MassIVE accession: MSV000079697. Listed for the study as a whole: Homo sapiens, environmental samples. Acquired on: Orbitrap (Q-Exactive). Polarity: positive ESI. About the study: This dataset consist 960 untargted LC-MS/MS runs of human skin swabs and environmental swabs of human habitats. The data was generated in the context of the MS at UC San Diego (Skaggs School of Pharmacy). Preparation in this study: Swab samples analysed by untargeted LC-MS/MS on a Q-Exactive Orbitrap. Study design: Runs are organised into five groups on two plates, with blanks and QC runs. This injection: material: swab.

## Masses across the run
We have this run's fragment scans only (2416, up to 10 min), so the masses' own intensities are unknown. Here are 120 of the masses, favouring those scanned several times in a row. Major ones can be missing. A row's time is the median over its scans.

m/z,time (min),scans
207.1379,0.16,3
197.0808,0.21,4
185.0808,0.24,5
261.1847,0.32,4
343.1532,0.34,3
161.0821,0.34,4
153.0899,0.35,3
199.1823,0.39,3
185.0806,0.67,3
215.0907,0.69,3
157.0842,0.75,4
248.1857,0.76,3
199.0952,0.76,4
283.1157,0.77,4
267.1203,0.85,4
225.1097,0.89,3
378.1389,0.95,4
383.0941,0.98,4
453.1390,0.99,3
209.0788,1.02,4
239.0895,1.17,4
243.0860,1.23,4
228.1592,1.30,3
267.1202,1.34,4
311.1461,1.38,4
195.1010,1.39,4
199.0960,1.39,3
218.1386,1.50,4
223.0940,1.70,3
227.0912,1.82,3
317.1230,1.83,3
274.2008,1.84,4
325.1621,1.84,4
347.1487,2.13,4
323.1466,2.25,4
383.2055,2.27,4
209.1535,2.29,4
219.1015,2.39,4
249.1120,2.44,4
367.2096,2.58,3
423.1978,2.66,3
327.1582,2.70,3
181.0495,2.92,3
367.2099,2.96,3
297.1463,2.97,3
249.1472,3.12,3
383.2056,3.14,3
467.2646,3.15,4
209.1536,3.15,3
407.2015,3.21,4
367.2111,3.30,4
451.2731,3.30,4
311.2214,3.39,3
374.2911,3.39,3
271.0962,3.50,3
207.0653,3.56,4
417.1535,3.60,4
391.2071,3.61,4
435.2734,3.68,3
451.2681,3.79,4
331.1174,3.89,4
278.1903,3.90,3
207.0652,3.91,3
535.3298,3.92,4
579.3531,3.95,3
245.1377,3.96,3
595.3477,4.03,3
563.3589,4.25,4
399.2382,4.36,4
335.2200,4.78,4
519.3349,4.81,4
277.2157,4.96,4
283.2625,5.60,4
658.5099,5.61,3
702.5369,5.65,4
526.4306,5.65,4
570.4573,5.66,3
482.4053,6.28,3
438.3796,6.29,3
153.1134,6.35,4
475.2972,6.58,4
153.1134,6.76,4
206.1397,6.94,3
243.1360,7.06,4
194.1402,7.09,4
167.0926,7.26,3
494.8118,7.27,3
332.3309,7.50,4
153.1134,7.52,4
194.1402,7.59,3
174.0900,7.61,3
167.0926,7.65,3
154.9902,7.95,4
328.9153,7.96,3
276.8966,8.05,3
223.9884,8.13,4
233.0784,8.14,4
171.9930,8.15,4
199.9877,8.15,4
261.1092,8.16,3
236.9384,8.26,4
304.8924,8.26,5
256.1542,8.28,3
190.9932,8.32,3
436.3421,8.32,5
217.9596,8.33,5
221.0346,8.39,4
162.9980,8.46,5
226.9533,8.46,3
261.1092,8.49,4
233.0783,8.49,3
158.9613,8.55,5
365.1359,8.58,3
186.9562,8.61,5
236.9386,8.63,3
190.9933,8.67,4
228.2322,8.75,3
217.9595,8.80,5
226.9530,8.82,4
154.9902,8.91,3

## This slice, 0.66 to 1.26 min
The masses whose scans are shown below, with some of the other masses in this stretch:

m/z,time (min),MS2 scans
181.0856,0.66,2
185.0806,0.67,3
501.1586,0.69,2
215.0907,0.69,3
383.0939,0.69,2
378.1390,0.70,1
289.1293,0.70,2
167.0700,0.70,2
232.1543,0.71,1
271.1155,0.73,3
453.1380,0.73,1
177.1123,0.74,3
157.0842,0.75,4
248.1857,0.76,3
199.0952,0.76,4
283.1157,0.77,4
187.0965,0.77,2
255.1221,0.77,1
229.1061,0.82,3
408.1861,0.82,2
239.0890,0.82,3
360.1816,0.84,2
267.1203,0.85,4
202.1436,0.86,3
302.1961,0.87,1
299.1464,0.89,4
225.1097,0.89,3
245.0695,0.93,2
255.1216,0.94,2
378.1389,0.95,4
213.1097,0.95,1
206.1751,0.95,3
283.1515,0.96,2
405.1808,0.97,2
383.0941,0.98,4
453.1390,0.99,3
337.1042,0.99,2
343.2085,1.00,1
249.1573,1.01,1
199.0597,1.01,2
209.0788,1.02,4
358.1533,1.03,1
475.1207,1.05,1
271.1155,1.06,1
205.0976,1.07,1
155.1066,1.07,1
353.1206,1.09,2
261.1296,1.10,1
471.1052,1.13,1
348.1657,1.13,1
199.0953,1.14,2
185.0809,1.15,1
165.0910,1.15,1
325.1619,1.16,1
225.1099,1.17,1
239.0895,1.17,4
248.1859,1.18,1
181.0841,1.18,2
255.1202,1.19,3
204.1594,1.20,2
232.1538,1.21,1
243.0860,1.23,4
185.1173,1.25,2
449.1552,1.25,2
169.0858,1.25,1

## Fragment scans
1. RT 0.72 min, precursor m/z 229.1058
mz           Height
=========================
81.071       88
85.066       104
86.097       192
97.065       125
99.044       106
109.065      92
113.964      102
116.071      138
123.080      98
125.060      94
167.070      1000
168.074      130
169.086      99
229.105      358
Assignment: By mass alone: 125.060 C7H9O2+, 109.065 C7H9O+, 99.044 C5H7O2+, 97.065 C6H9O+, 86.097 C5H12N+, 81.071 C6H9+. Often a marker: 86.097 (leucine or isoleucine immonium); isomers are possible.

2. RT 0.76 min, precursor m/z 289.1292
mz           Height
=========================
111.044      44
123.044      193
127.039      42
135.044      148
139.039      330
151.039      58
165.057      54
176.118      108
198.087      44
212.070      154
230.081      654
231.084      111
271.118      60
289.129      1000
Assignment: Ion C14H17N4O3+, likely [M+H]+ of C14H16N4O3; structure open. Estimated probability 0.77.
Peaks: 289.129 C14H17N4O3+ (precursor); 271.118 C14H15N4O2+ loss of H2O; 230.081 C13H12NO3+ loss of CH5N3; 212.070 C13H10NO2+ loss of CH7N3O; 198.087 C8H12N3O3+ loss of C6H5N; 176.118 C10H14N3+; 151.039 C8H7O3+; 139.039 C7H7O3+; 135.044 C8H7O2+; 127.039 C6H7O3+; 123.044 C7H7O2+; 111.044 C6H7O2+

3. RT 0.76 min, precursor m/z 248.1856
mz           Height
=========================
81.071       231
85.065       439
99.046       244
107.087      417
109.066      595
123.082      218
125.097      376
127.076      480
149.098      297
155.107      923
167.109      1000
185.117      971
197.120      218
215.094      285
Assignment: Ion C12H26NO4+, likely [M+NH4]+ of C12H22O4; structure open.

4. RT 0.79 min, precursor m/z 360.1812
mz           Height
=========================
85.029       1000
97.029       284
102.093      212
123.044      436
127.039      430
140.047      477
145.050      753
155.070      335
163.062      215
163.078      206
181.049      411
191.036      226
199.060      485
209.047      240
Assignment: Best ion formula, uncertain: C20H26NO5+. This scan alone may not settle the call. Estimated probability 0.73.
Peaks: 199.060 C9H11O5+; 181.049 C9H9O4+; 163.062 C9H9NO2+•; 155.070 C8H11O3+; 145.050 C6H9O4+; 140.047 C7H8O3+•; 127.039 C6H7O3+; 123.044 C7H7O2+; 97.029 C5H5O2+; 85.029 C4H5O2+

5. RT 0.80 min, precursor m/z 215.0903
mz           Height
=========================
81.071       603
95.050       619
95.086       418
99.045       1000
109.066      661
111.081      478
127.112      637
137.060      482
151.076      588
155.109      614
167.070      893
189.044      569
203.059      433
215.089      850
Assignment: Precursor loses CH2O2 + H2O to 151.076. By mass alone: 127.112 C8H15O+, 111.081 C7H11O+, 99.045 C5H7O2+, 95.086 C7H11+, 95.050 C6H7O+, 81.071 C6H9+.

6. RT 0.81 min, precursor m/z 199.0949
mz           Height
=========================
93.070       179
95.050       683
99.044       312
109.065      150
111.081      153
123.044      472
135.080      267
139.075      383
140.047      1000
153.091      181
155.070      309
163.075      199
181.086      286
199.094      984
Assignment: Precursor loses H2O to 181.086, 2 H2O to 163.075. By mass alone: 123.044 C7H7O2+, 111.081 C7H11O+, 109.065 C7H9O+, 99.044 C5H7O2+.

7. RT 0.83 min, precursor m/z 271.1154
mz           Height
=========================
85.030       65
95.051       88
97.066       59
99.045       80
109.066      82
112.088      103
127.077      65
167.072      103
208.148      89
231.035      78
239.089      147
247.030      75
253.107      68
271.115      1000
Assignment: Precursor loses CH4O to 239.089.

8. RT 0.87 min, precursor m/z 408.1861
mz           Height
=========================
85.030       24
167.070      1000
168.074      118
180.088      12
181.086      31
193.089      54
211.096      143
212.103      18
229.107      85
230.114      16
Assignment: [M+NH4]+ of C17H26O10; a weak lead is COc1cc(CC(O)CO)cc(OC)c1OC1OC(CO)C(O)C(O)C1O or something close to it. Estimated probability 0.53.
Peaks: 229.107 C11H17O5+; 211.096 C11H15O4+; 167.070 C9H11O3+

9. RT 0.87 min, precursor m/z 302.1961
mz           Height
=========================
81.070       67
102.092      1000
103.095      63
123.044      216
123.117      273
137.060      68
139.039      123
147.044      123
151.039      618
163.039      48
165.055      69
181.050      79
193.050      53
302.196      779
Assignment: [M+H]+ of C15H27NO5, probably CC1(C)CC(OC(=O)CCC(=O)O)CC(C)(C)N1CCO. Estimated probability 0.70.
Peaks: 302.196 C15H28NO5+ (precursor); 165.055 C9H9O3+; 163.039 C9H7O3+; 151.039 C8H7O3+; 147.044 C9H7O2+; 139.039 C7H7O3+; 137.060 C8H9O2+; 123.117 C9H15+; 123.044 C7H7O2+; 102.092 C5H12NO+; 81.070 C6H9+
Ranked candidates for C15H27NO5 [M+H]+: CC1(C)CC(OC(=O)CCC(=O)O)CC(C)(C)N1CCO 0.70; none of these 0.30

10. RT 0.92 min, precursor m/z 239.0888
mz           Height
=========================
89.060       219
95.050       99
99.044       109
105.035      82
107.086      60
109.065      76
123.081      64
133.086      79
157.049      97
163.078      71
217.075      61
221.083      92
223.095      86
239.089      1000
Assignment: Best ion formula, uncertain: C10H16NaO5+. This scan alone may not settle the call.

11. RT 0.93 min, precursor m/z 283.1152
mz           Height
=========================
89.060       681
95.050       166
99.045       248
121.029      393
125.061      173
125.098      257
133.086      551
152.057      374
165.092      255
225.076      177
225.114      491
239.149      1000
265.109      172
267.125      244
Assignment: By mass alone: 89.060 C4H9O2+. Often a marker: 89.060 (polyethylene glycol unit); isomers are possible.

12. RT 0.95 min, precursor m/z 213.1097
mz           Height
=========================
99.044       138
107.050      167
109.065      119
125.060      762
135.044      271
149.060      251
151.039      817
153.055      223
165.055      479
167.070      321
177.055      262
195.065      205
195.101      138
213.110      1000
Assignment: Best ion formula, uncertain: C9H18NaO4+. The call may need more than this one scan.

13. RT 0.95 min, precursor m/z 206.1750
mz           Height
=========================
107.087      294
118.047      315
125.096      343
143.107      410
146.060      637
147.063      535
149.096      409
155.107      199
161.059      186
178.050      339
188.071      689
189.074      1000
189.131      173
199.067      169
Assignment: Best ion formula, uncertain: C10H24NO3+. Some main peaks are unassigned, so the spectrum may be mixed.

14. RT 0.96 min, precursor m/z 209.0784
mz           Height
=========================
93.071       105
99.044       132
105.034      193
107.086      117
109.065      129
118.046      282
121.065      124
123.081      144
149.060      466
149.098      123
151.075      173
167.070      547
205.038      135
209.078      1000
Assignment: Ion C9H14NaO4+, likely [M+Na]+ of C9H14O4; structure open. This scan alone may not settle the call. Estimated probability 0.81.
Peaks: 209.078 C9H14NaO4+ (precursor); 167.070 C9H11O3+; 151.075 C9H11O2+; 149.060 C9H9O2+; 121.065 C8H9O+; 109.065 C7H9O+; 107.086 C8H11+; 105.034 C7H5O+; 99.044 C5H7O2+

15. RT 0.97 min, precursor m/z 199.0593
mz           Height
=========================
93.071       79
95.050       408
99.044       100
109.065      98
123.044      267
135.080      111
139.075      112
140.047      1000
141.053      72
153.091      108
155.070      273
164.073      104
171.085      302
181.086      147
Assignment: [M+H]+ of C9H10O5; a weak lead is Syringic acid, COc1cc(C(=O)O)cc(OC)c1O or something close to it. Estimated probability 0.53.
Peaks: 155.070 C8H11O3+ loss of CO2; 140.047 C7H8O3+•; 123.044 C7H7O2+ loss of C2H4O3; 109.065 C7H9O+ loss of C2H2O4; 99.044 C5H7O2+; 95.050 C6H7O+
Ranked candidates for C9H10O5 [M+H]+: Syringic acid, COc1cc(C(=O)O)cc(OC)c1O 0.33; 3-Hydroxy-4,5-dimethoxybenzoic acid, COc1cc(C(=O)O)cc(O)c1OC 0.16; none of these 0.51

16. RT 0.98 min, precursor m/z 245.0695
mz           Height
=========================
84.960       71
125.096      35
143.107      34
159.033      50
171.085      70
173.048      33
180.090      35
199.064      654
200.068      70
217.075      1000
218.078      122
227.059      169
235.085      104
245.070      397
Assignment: Reads as metal adduct ion. Estimated probability 0.85.

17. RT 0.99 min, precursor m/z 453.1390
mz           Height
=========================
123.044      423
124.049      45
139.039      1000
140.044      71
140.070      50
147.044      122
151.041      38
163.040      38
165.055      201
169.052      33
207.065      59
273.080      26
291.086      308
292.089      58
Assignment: [M+H]+ of C21H24O11; a weak lead is Catechin 7-O-glucopyranoside, OCC1OC(Oc2cc(O)c3c(c2)OC(c2ccc(O)c(O)c2)C(O)C3)C(O)C(O)C1O or something close to it. Estimated probability 0.50.
Peaks: 291.086 C15H15O6+; 207.065 C11H11O4+; 165.055 C9H9O3+; 147.044 C9H7O2+; 139.039 C7H7O3+; 123.044 C7H7O2+

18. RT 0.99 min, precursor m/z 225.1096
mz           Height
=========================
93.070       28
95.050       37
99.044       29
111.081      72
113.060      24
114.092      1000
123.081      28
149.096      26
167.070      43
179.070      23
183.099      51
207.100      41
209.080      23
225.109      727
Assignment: Best ion formula, uncertain: C10H18NaO4+. Some main peaks are unassigned, so the spectrum may be mixed.

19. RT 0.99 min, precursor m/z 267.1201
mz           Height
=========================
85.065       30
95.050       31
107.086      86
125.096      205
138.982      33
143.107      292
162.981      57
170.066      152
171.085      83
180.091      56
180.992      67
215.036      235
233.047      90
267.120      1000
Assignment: Best ion formula, uncertain: C12H20NaO5+. This scan alone may not settle the call.

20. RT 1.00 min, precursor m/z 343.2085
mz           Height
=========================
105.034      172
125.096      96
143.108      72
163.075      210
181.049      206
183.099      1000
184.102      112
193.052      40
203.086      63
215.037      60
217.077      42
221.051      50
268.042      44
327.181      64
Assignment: Best ion formula, uncertain: C16H32NaO6+. Estimated probability 0.85.
Peaks: 183.099 C8H16NaO3+; 163.075 C10H11O2+; 105.034 C7H5O+

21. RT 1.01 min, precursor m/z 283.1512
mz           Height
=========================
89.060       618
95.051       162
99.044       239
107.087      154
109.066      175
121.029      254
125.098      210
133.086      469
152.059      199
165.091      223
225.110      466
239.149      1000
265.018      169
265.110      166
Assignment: By mass alone: 99.044 C5H7O2+, 89.060 C4H9O2+. Often a marker: 89.060 (polyethylene glycol unit); isomers are possible.

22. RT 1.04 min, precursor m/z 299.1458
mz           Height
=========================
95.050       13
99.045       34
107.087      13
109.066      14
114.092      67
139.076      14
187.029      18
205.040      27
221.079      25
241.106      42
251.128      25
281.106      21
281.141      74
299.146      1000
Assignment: Best ion formula, uncertain: C13H24NaO6+. This scan alone may not settle the call.

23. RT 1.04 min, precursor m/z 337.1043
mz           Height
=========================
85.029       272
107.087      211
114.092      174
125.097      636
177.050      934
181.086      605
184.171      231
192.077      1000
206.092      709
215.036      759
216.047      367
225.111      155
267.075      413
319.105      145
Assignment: By mass alone: 85.029 C4H5O2+.

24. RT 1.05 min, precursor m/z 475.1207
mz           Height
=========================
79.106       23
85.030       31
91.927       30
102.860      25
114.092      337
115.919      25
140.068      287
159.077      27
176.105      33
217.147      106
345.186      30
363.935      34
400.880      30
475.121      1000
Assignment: Elutes with scan 17, and together they fit one molecule, C21H24O11, as [M+H]+ there and [M+Na]+ here. The ion is then C21H24NaO11+.

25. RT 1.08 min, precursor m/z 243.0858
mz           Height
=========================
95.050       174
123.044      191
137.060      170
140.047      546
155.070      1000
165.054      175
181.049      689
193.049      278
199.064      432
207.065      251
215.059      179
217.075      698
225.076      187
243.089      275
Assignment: Tentatively 2,3-dihydroxy-1-(4-hydroxy-3,5-dimethoxyphenyl)propan-1-one, COc1cc(C(=O)C(O)CO)cc(OC)c1O (C11H14O6, [M+H]+). Estimated probability 0.57.
Peaks: 243.089 C11H15O6+ (precursor); 225.076 C11H13O5+ loss of H2O; 207.065 C11H11O4+ loss of 2 H2O; 193.049 C10H9O4+; 181.049 C9H9O4+ loss of C2H6O2; 165.054 C9H9O3+ loss of C2H6O3; 155.070 C8H11O3+ loss of C3H4O3; 140.047 C7H8O3+•; 137.060 C8H9O2+; 123.044 C7H7O2+; 95.050 C6H7O+
Ranked candidates for C11H14O6 [M+H]+: 2,3-dihydroxy-1-(4-hydroxy-3,5-dimethoxyphenyl)propan-1-one, COc1cc(C(=O)C(O)CO)cc(OC)c1O 0.57; methyl 2-hydroxy-2-(4-hydroxy-3,5-dimethoxyphenyl)acetate, COC(=O)C(O)c1cc(OC)c(O)c(OC)c1 0.04; syringylglycerol, COc1cc(C(=O)OCCO)cc(OC)c1O 0.03; none of these 0.36

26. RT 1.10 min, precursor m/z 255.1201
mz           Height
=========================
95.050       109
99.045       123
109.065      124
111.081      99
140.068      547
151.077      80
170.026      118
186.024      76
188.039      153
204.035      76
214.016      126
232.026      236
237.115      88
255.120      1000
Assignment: Best ion formula, uncertain: C11H20NaO5+. Another ion of the same compound would help confirm this.

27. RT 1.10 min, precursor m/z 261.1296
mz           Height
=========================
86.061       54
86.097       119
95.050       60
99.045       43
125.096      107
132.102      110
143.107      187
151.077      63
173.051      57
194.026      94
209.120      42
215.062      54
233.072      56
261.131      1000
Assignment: Not annotated.

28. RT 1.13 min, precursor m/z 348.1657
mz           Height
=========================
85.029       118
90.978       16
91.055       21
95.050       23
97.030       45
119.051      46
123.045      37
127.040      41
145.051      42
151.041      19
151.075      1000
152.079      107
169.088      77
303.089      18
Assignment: Ion C15H26NO8+, likely [M+NH4]+ of C15H22O8; structure open. This scan alone may not settle the call. Estimated probability 0.74.
Peaks: 151.075 C9H11O2+; 85.029 C4H5O2+

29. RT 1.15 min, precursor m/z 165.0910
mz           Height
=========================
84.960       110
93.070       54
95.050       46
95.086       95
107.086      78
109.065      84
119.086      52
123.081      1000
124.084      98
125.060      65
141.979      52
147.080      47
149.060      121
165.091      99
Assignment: Ion C10H13O2+, likely [M+H]+ of C10H12O2; structure open. Estimated probability 0.83.
Peaks: 165.091 C10H13O2+ (precursor); 149.060 C9H9O2+ loss of CH4; 147.080 C10H11O+ loss of H2O; 125.060 C7H9O2+ loss of C3H4; 119.086 C9H11+ loss of CH2O2; 109.065 C7H9O+ loss of C3H4O; 107.086 C8H11+ loss of C2H2O2; 95.086 C7H11+ loss of C3H2O2; 95.050 C6H7O+ loss of C4H6O; 93.070 C7H9+ loss of C3H4O2

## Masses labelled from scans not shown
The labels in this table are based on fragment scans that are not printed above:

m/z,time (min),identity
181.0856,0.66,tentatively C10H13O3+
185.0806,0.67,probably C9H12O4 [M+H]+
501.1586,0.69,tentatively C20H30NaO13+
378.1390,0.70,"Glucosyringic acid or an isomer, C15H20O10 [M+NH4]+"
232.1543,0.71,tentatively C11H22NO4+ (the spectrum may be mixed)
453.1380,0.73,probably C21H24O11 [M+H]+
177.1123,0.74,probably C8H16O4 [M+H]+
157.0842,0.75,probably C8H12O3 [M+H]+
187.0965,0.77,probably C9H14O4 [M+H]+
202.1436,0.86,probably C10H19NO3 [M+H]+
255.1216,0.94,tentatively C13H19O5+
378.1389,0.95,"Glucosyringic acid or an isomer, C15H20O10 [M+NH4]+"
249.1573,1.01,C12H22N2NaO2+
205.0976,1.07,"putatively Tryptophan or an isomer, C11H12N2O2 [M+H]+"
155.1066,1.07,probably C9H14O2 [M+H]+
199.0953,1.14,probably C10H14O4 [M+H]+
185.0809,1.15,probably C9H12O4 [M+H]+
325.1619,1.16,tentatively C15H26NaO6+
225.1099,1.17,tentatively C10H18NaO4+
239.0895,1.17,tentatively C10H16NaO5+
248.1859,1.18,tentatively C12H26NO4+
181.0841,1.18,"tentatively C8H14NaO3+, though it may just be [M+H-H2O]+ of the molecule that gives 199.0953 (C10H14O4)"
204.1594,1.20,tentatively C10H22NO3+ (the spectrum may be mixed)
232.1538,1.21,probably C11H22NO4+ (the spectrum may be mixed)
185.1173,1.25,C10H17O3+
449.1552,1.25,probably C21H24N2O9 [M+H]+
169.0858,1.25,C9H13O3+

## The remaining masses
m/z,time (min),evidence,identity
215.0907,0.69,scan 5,unknown
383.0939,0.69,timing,probably [M+Na]+ of the molecule that gives 378.1390 (Glucosyringic acid or an isomer)
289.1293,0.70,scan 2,probably C14H16N4O3 [M+H]+
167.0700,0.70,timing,probably [M+H-H2O]+ of the molecule that gives 185.0806 (C9H12O4)
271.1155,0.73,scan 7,unknown
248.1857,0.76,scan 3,probably C12H22O4 [M+NH4]+
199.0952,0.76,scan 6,unknown
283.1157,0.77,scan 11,unknown
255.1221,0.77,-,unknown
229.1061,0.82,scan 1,unknown
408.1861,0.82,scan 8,"tentatively COc1cc(CC(O)CO)cc(OC)c1OC1OC(CO)C(O)C(O)C1O or an isomer, C17H26O10 [M+NH4]+"
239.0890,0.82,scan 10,tentatively C10H16NaO5+
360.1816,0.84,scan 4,tentatively C20H26NO5+
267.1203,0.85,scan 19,tentatively C12H20NaO5+
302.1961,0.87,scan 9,"likely CC1(C)CC(OC(=O)CCC(=O)O)CC(C)(C)N1CCO, C15H27NO5 [M+H]+, usually a lab contaminant"
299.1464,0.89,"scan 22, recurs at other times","tentatively C13H24NaO6+ (perhaps background, or a peak's tail)"
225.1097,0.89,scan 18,tentatively C10H18NaO4+ (the spectrum may be mixed)
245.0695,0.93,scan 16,probably a metal adduct ion
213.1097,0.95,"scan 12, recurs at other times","tentatively C9H18NaO4+ (perhaps background, or a peak's tail)"
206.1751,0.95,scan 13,tentatively C10H24NO3+ (the spectrum may be mixed)
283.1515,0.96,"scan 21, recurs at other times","unknown (perhaps background, or a peak's tail)"
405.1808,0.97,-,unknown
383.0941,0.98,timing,probably [M+Na]+ of the molecule that gives 378.1389 (Glucosyringic acid or an isomer)
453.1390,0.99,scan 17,"tentatively Catechin 7-O-glucopyranoside or an isomer, C21H24O11 [M+H]+"
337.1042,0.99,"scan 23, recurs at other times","unknown (perhaps background, or a peak's tail)"
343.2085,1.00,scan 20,tentatively C16H32NaO6+
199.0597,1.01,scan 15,"tentatively Syringic acid or an isomer, C9H10O5 [M+H]+"
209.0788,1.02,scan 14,probably C9H14O4 [M+Na]+
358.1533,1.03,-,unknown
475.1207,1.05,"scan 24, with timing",probably [M+Na]+ of the molecule that gives 453.1390 (tentatively Catechin 7-O-glucopyranoside or an isomer)
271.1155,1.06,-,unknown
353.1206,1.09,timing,probably [M+Na]+ of the molecule that gives 348.1657 (C15H22O8)
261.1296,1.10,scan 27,unknown
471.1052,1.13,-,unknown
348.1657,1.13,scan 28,probably C15H22O8 [M+NH4]+
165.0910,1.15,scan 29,probably C10H12O2 [M+H]+
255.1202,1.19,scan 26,tentatively C11H20NaO5+
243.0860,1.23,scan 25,"tentatively 2,3-dihydroxy-1-(4-hydroxy-3,5-dimethoxyphenyl)propan-1-one, C11H14O6 [M+H]+"

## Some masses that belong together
- At 0.67 min, 2 masses probably come from one molecule, C9H12O4: 185.0806 [M+H]+ and 167.0700 [M+H-H2O]+.
- At 0.70 min, 2 masses probably come from one molecule, Glucosyringic acid or an isomer (C15H20O10): 378.1390 [M+NH4]+ and 383.0939 [M+Na]+.
- At 0.95 min, 2 masses probably come from one molecule, Glucosyringic acid or an isomer (C15H20O10): 378.1389 [M+NH4]+ and 383.0941 [M+Na]+.
- At 0.99 min, 2 masses probably come from one molecule, tentatively Catechin 7-O-glucopyranoside or an isomer (C21H24O11): 453.1390 [M+H]+ and 475.1207 [M+Na]+.
- At 1.13 min, 2 masses probably come from one molecule, C15H22O8: 348.1657 [M+NH4]+ and 353.1206 [M+Na]+.